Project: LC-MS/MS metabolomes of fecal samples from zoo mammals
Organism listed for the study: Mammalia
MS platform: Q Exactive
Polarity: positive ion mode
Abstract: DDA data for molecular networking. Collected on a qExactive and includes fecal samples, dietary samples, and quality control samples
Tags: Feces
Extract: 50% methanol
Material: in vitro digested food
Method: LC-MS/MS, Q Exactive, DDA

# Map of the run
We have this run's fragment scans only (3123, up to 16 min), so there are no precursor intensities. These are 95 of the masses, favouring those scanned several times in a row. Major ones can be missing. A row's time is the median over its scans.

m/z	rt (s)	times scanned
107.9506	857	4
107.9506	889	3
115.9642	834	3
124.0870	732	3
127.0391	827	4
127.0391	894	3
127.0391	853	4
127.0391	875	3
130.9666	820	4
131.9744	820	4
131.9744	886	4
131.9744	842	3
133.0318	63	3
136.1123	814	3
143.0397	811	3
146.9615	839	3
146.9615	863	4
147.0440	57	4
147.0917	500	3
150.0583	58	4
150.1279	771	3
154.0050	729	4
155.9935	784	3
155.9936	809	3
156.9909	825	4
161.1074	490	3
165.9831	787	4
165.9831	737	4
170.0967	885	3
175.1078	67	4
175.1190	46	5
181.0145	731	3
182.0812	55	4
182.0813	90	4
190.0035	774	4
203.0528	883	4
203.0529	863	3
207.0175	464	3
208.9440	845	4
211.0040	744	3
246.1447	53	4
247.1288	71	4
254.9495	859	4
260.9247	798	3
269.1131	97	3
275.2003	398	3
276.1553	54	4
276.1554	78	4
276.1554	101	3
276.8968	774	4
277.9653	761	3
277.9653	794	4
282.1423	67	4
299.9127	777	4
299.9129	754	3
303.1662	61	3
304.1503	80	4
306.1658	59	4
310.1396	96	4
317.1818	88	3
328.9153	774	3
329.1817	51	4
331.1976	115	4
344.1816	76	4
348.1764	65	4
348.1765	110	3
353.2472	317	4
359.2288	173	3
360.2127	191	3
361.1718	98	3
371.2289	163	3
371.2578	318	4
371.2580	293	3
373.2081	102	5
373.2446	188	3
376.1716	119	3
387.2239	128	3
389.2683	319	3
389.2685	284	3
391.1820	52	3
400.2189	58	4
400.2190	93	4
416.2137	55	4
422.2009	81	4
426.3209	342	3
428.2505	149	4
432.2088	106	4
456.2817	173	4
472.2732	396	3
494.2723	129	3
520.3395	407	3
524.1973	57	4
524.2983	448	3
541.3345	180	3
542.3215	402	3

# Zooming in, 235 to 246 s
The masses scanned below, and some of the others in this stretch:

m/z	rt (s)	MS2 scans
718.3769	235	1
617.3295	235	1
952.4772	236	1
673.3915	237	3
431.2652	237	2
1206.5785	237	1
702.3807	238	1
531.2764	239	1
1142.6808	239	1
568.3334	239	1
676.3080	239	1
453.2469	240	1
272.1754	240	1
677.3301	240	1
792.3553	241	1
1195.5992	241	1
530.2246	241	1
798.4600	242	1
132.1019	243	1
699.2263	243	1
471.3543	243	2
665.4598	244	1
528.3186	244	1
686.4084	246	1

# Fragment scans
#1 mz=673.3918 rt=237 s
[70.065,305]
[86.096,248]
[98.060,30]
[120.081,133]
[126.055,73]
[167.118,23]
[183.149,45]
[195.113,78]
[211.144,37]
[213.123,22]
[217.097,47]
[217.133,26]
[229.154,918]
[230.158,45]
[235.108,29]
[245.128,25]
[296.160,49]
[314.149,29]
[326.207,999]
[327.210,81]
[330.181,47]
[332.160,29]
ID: Ion formula C34H53N6O8+; adduct and structure open. Confidence 0.96. Likely class: Polypeptides.
Fragment ions:
  70.065 C4H8N+
  86.096 C5H12N+
  120.081 C8H10N+
  126.055 C6H8NO2+
  183.149 C10H19N2O+
  195.113 C10H15N2O2+
  217.097 C12H13N2O2+
  229.154 C11H21N2O3+
  296.160 C14H22N3O4+
  326.207 C16H28N3O4+
  330.181 C18H24N3O3+

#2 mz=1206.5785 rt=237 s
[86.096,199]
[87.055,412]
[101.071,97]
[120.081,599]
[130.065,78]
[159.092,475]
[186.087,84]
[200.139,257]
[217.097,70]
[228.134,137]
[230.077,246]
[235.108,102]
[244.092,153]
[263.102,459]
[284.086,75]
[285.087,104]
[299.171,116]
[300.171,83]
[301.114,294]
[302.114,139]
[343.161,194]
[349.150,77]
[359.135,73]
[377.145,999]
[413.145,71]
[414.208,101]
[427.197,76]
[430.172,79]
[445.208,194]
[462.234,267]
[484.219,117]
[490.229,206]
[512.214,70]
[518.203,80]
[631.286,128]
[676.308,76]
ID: Ion formula probably C56H80N13O17+. Confidence 0.68.
Fragment ions:
  86.096 C5H12N+
  87.055 C3H7N2O+
  101.071 C4H9N2O+
  120.081 C8H10N+
  130.065 C9H8N+
  159.092 C10H11N2+
  186.087 C7H12N3O3+
  200.139 C9H18N3O2+
  217.097 C12H13N2O2+
  228.134 C10H18N3O3+
  230.077 C8H12N3O5+
  235.108 C12H15N2O3+
  244.092 C9H14N3O5+
  263.102 C13H15N2O4+
  285.087 C15H13N2O4+
  299.171 C13H23N4O4+
  300.171 C17H22N3O2+
  343.161 C14H23N4O6+
  349.150 C16H21N4O5+
  414.208 C15H32N3O10+
  427.197 C22H27N4O5+

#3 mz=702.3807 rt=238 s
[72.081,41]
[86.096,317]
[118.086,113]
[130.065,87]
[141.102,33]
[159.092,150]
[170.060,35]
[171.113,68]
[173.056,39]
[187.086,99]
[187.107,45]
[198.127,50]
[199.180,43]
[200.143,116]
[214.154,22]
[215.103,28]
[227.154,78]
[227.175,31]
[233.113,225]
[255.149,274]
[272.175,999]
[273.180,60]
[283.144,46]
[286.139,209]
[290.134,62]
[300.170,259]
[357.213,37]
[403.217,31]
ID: Ion C34H52N7O9+, likely [M+H]+ of C34H51N7O9; structure open. Confidence 0.98. Likely class: Polypeptides.
Fragment ions:
  72.081 C4H10N+
  86.096 C5H12N+
  118.086 C5H12NO2+
  130.065 C9H8N+
  159.092 C10H11N2+
  171.113 C8H15N2O2+
  187.086 C11H11N2O+
  187.107 C8H15N2O3+
  198.127 C14H16N+
  199.180 C11H23N2O+
  200.143 C14H18N+
  227.154 C15H19N2+
  233.113 C9H17N2O5+
  255.149 C16H19N2O+
  272.175 C16H22N3O+
  283.144 C17H19N2O2+
  286.139 C12H20N3O5+
  290.134 C11H20N3O6+
  300.170 C17H22N3O2+

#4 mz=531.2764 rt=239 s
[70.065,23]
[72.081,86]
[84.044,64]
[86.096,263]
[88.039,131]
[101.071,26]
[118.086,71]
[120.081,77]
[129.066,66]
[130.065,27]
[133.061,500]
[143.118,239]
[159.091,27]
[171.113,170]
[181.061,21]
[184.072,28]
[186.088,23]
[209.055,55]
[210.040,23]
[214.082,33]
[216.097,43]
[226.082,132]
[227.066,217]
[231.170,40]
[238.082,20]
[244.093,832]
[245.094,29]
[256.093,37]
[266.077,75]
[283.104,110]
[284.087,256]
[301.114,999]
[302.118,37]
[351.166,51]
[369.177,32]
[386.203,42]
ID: Ion C22H39N6O9+, likely [M+H]+ of C22H38N6O9; structure open. Confidence 0.99. Likely class: Carboxylic acids and derivatives.
Fragment ions:
  72.081 C4H10N+
  84.044 C4H6NO+
  86.096 C5H12N+
  88.039 C3H6NO2+
  118.086 C5H12NO2+
  120.081 C8H10N+
  129.066 C5H9N2O2+
  133.061 C4H9N2O3+
  143.118 C7H15N2O+
  171.113 C8H15N2O2+
  209.055 C9H9N2O4+
  216.097 C8H14N3O4+
  226.082 C9H12N3O4+
  227.066 C9H11N2O5+
  244.093 C9H14N3O5+
  266.077 C11H12N3O5+
  283.104 C11H15N4O5+
  284.087 C11H14N3O6+
  301.114 C11H17N4O6+
  351.166 C16H23N4O5+
  386.203 C16H28N5O6+

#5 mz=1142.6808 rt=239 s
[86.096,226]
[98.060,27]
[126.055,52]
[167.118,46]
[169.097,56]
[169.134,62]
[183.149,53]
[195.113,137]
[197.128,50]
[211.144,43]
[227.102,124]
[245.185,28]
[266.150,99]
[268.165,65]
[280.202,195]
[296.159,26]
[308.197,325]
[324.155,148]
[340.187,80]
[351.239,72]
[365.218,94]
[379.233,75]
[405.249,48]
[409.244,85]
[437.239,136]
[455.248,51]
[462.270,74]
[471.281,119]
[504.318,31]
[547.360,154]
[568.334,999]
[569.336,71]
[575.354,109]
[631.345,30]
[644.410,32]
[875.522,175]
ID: Small ions: 169.134 C9H17N2O+, 169.097 C8H13N2O2+, 126.055 C6H8NO2+, 86.096 C5H12N+. Often a marker: 86.096 (leucine or isoleucine immonium); isomers are possible.

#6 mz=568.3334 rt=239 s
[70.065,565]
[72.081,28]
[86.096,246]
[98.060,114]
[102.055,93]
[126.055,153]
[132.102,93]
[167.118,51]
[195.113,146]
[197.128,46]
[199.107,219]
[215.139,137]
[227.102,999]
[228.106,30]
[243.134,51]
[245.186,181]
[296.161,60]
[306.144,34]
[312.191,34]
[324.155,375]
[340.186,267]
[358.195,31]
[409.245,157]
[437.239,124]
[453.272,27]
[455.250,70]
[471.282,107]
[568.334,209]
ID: Ion C27H46N5O8+, likely [M+H]+ of C27H45N5O8; structure open. Confidence 1.00. Likely class: Polypeptides.
Fragment ions:
  70.065 C4H8N+
  86.096 C5H12N+
  98.060 C5H8NO+
  102.055 C4H8NO2+
  126.055 C6H8NO2+
  132.102 C6H14NO2+
  167.118 C9H15N2O+
  195.113 C10H15N2O2+
  197.128 C10H17N2O2+
  199.107 C9H15N2O3+
  215.139 C10H19N2O3+
  227.102 C10H15N2O4+
  243.134 C11H19N2O4+
  245.186 C12H25N2O3+
  296.161 C14H22N3O4+
  324.155 C15H22N3O5+
  340.186 C16H26N3O5+
  409.245 C20H33N4O5+
  437.239 C21H33N4O6+
  455.250 C21H35N4O7+
  471.282 C22H39N4O7+
  568.334 precursor

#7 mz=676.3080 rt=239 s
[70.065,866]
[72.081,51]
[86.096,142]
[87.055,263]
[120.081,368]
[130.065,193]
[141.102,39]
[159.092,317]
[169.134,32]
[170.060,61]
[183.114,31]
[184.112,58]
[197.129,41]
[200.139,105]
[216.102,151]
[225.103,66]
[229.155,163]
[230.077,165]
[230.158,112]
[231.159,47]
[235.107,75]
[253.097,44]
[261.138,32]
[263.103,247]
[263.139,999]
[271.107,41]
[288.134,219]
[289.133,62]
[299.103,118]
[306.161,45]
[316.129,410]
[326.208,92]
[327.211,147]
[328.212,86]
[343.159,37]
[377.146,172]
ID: Small ions: 159.092 C10H11N2+, 130.065 C9H8N+, 120.081 C8H10N+, 87.055 C3H7N2O+, 86.096 C5H12N+, 72.081 C4H10N+, 70.065 C4H8N+. Often a marker: 159.092 (tryptophan immonium), 130.065 (indole methylene), 120.081 (phenylalanine immonium); isomers are possible.

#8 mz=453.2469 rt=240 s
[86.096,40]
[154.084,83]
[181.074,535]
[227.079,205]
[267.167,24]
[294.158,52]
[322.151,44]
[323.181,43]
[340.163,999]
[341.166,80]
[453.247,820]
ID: Tentatively CCC(C)C(NC(=O)C(Cc1c[nH]c2ccccc12)NC(=O)C(N)CC(C)C)C(=O)O or a related isomer (C23H34N4O4, [M+Na]+). Confidence 0.52.
Fragment ions:
  154.084 C6H13NNaO2+
  181.074 C10H10N2Na+
  227.079 C11H12N2NaO2+
  294.158 C16H21N3NaO+
  340.163 C17H23N3NaO3+
  453.247 precursor

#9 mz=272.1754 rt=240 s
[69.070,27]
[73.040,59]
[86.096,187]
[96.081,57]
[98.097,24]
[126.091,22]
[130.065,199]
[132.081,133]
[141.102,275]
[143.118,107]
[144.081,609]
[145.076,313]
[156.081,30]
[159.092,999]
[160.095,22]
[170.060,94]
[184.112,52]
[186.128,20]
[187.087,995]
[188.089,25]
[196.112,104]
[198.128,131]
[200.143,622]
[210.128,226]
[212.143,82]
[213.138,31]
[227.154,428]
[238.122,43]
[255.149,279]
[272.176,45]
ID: Ion formula C16H22N3O+; adduct and structure open. Confidence 0.94.
Fragment ions:
  73.040 C2H5N2O+
  86.096 C5H12N+
  96.081 C6H10N+
  130.065 C9H8N+
  132.081 C9H10N+
  141.102 C7H13N2O+
  143.118 C7H15N2O+
  144.081 C10H10N+
  145.076 C9H9N2+
  159.092 C10H11N2+
  170.060 C11H8NO+
  184.112 C13H14N+
  187.087 C11H11N2O+
  196.112 C14H14N+
  198.128 C14H16N+
  200.143 C14H18N+
  210.128 C15H16N+
  212.143 C15H18N+
  227.154 C15H19N2+
  255.149 C16H19N2O+
  272.176 precursor

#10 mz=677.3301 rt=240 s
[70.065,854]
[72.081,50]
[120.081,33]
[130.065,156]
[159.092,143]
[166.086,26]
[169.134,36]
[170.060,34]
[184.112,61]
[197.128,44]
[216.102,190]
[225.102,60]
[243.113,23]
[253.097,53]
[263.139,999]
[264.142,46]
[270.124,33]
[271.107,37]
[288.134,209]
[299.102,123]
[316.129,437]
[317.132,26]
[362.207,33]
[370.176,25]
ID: Ion formula probably C35H45N6O8+. Confidence 0.89. Likely class: Polypeptides. A better scan would help confirm this.
Fragment ions:
  70.065 C4H8N+
  72.081 C4H10N+
  130.065 C9H8N+
  159.092 C10H11N2+
  184.112 C13H14N+
  197.128 C10H17N2O2+
  216.102 C13H14NO2+
  225.102 C14H13N2O+
  253.097 C15H13N2O2+
  263.139 C14H19N2O3+
  288.134 C15H18N3O3+
  299.102 C16H15N2O4+
  316.129 C16H18N3O4+

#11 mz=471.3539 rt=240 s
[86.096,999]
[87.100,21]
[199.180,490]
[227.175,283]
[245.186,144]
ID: Ion formula C24H47N4O5+; adduct and structure open. Confidence 1.00.
Fragment ions:
  86.096 C5H12N+
  199.180 C11H23N2O+
  227.175 C12H23N2O2+
  245.186 C12H25N2O3+

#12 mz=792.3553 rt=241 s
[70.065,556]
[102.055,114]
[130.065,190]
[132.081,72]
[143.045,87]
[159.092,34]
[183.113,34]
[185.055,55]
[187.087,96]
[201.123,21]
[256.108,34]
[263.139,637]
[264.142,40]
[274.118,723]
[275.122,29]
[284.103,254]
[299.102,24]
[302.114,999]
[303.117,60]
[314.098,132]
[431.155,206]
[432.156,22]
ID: Small ions: 143.045 C5H7N2O3+, 132.081 C9H10N+, 130.065 C9H8N+, 102.055 C4H8NO2+, 70.065 C4H8N+. Often a marker: 130.065 (indole methylene), 70.065 (proline immonium); isomers are possible.

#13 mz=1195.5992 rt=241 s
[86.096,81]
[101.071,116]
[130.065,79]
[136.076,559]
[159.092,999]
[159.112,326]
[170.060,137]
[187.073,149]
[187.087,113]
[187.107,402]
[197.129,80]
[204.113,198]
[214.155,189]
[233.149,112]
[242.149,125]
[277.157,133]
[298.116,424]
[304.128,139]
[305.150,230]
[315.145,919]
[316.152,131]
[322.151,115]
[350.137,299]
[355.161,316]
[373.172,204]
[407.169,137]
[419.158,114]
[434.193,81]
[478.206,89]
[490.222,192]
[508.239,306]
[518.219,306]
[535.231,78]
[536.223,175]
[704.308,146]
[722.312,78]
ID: Small ions: 159.092 C10H11N2+, 136.076 C8H10NO+, 130.065 C9H8N+, 101.071 C4H9N2O+, 86.096 C5H12N+. Often a marker: 159.092 (tryptophan immonium), 136.076 (tyrosine immonium); isomers are possible.

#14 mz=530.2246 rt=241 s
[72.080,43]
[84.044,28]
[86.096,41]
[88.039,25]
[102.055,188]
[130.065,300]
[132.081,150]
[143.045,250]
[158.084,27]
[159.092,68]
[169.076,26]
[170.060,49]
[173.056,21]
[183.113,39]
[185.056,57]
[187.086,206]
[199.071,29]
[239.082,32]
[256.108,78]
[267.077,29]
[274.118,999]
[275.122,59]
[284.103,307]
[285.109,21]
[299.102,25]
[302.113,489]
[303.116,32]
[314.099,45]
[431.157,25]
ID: Ion formula probably C25H32N5O8+. Confidence 0.88.
Fragment ions:
  72.080 C4H10N+
  86.096 C5H12N+
  102.055 C4H8NO2+
  130.065 C9H8N+
  132.081 C9H10N+
  143.045 C5H7N2O3+
  159.092 C10H11N2+
  170.060 C11H8NO+
  185.056 C7H9N2O4+
  187.086 C11H11N2O+
  256.108 C14H14N3O2+
  274.118 C14H16N3O3+
  284.103 C15H14N3O3+
  302.113 C15H16N3O4+
  314.099 C12H16N3O7+

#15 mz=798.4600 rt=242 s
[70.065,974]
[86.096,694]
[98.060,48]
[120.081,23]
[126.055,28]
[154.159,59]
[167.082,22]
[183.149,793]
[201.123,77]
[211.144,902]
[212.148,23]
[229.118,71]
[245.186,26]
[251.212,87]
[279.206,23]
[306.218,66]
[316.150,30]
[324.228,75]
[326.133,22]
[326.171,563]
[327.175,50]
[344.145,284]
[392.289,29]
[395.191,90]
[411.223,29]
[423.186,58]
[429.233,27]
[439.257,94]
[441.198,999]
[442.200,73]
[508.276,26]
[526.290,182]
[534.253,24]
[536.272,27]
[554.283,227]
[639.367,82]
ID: Small ions: 154.159 C10H20N+, 86.096 C5H12N+, 70.065 C4H8N+. Often a marker: 86.096 (leucine or isoleucine immonium), 70.065 (proline immonium); isomers are possible.

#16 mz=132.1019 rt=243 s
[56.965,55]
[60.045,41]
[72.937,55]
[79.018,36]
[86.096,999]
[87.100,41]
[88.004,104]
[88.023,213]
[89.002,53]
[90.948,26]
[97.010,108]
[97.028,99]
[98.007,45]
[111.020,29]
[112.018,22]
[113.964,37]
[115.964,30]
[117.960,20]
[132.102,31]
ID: Ion C6H14NO2+, likely [M+H]+ of C6H13NO2; structure open. Confidence 0.96. Likely class: Carboxylic acids and derivatives.
Fragment ions:
  60.045 C2H6NO+
  86.096 C5H12N+
  132.102 precursor
Candidates for C6H13NO2 [M+H]+, with the chance of each:
  0.49 Leucine, CC(C)CC(N)C(=O)O
  0.08 Isoleucine, CCC(C)C(N)C(=O)O
  0.03 Norleucine, CCCCC(N)C(=O)O
  0.40 something else

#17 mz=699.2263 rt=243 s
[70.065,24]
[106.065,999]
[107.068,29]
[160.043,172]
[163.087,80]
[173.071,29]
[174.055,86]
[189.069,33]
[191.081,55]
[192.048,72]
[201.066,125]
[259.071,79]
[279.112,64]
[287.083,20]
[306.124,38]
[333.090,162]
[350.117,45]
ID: Ion formula C32H39N6O8S2+; adduct and structure open. Confidence 0.99.
Fragment ions:
  106.065 C7H8N+
  160.043 C6H10NO2S+
  163.087 C9H11N2O+
  174.055 C10H8NO2+
  191.081 C10H11N2O2+
  192.048 C10H10NOS+

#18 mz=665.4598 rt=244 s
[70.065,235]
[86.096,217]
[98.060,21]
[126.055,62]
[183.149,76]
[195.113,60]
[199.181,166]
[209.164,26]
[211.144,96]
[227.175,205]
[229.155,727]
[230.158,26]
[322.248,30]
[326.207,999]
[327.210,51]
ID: Small ions: 126.055 C6H8NO2+, 86.096 C5H12N+, 70.065 C4H8N+. Often a marker: 86.096 (leucine or isoleucine immonium), 70.065 (proline immonium); isomers are possible.

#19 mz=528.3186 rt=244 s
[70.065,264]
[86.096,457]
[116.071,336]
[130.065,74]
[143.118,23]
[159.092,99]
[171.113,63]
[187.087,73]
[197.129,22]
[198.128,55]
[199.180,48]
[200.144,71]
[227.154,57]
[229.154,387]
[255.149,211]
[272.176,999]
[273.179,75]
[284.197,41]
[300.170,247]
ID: Ion C28H42N5O5+, likely [M+H]+ of C28H41N5O5; structure open. A better scan would help confirm this. Confidence 0.82.
Fragment ions:
  70.065 C4H8N+
  86.096 C5H12N+
  116.071 C5H10NO2+
  130.065 C9H8N+
  159.092 C10H11N2+
  171.113 C8H15N2O2+
  187.087 C11H11N2O+
  198.128 C14H16N+
  199.180 C11H23N2O+
  200.144 C14H18N+
  227.154 C15H19N2+
  229.154 C11H21N2O3+
  255.149 C16H19N2O+
  272.176 C16H22N3O+
  284.197 C14H26N3O3+
  300.170 C17H22N3O2+

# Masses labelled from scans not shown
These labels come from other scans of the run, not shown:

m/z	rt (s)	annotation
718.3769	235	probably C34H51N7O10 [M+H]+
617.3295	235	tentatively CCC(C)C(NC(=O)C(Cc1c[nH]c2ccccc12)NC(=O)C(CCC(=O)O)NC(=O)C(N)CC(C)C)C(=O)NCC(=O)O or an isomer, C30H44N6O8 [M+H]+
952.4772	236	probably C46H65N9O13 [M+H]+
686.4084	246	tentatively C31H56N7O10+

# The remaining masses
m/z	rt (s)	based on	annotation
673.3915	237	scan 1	C34H53N6O8+
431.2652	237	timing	probably [M+H]+ of the molecule that gives 453.2469 (C23H34N4O4)
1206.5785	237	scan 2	tentatively C56H80N13O17+
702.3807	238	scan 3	probably C34H51N7O9 [M+H]+
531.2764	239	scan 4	probably C22H38N6O9 [M+H]+
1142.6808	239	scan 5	unassigned
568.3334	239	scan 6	probably C27H45N5O8 [M+H]+
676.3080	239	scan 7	unassigned
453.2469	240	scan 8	tentatively CCC(C)C(NC(=O)C(Cc1c[nH]c2ccccc12)NC(=O)C(N)CC(C)C)C(=O)O or an isomer, C23H34N4O4 [M+Na]+
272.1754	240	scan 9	C16H22N3O+
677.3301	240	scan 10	tentatively C35H45N6O8+
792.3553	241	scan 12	unassigned
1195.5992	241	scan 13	unassigned
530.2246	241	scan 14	tentatively C25H32N5O8+
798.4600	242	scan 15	unassigned
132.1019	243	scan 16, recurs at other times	probably C6H13NO2 [M+H]+ (perhaps background, or a peak's tail)
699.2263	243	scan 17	C32H39N6O8S2+
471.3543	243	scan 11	C24H47N4O5+
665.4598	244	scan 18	unassigned
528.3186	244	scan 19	probably C28H41N5O5 [M+H]+

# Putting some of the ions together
- At 240 s, 2 masses probably come from one molecule, tentatively CCC(C)C(NC(=O)C(Cc1c[nH]c2ccccc12)NC(=O)C(N)CC(C)C)C(=O)O or an isomer (C23H34N4O4): 453.2469 [M+Na]+ and 431.2652 [M+H]+.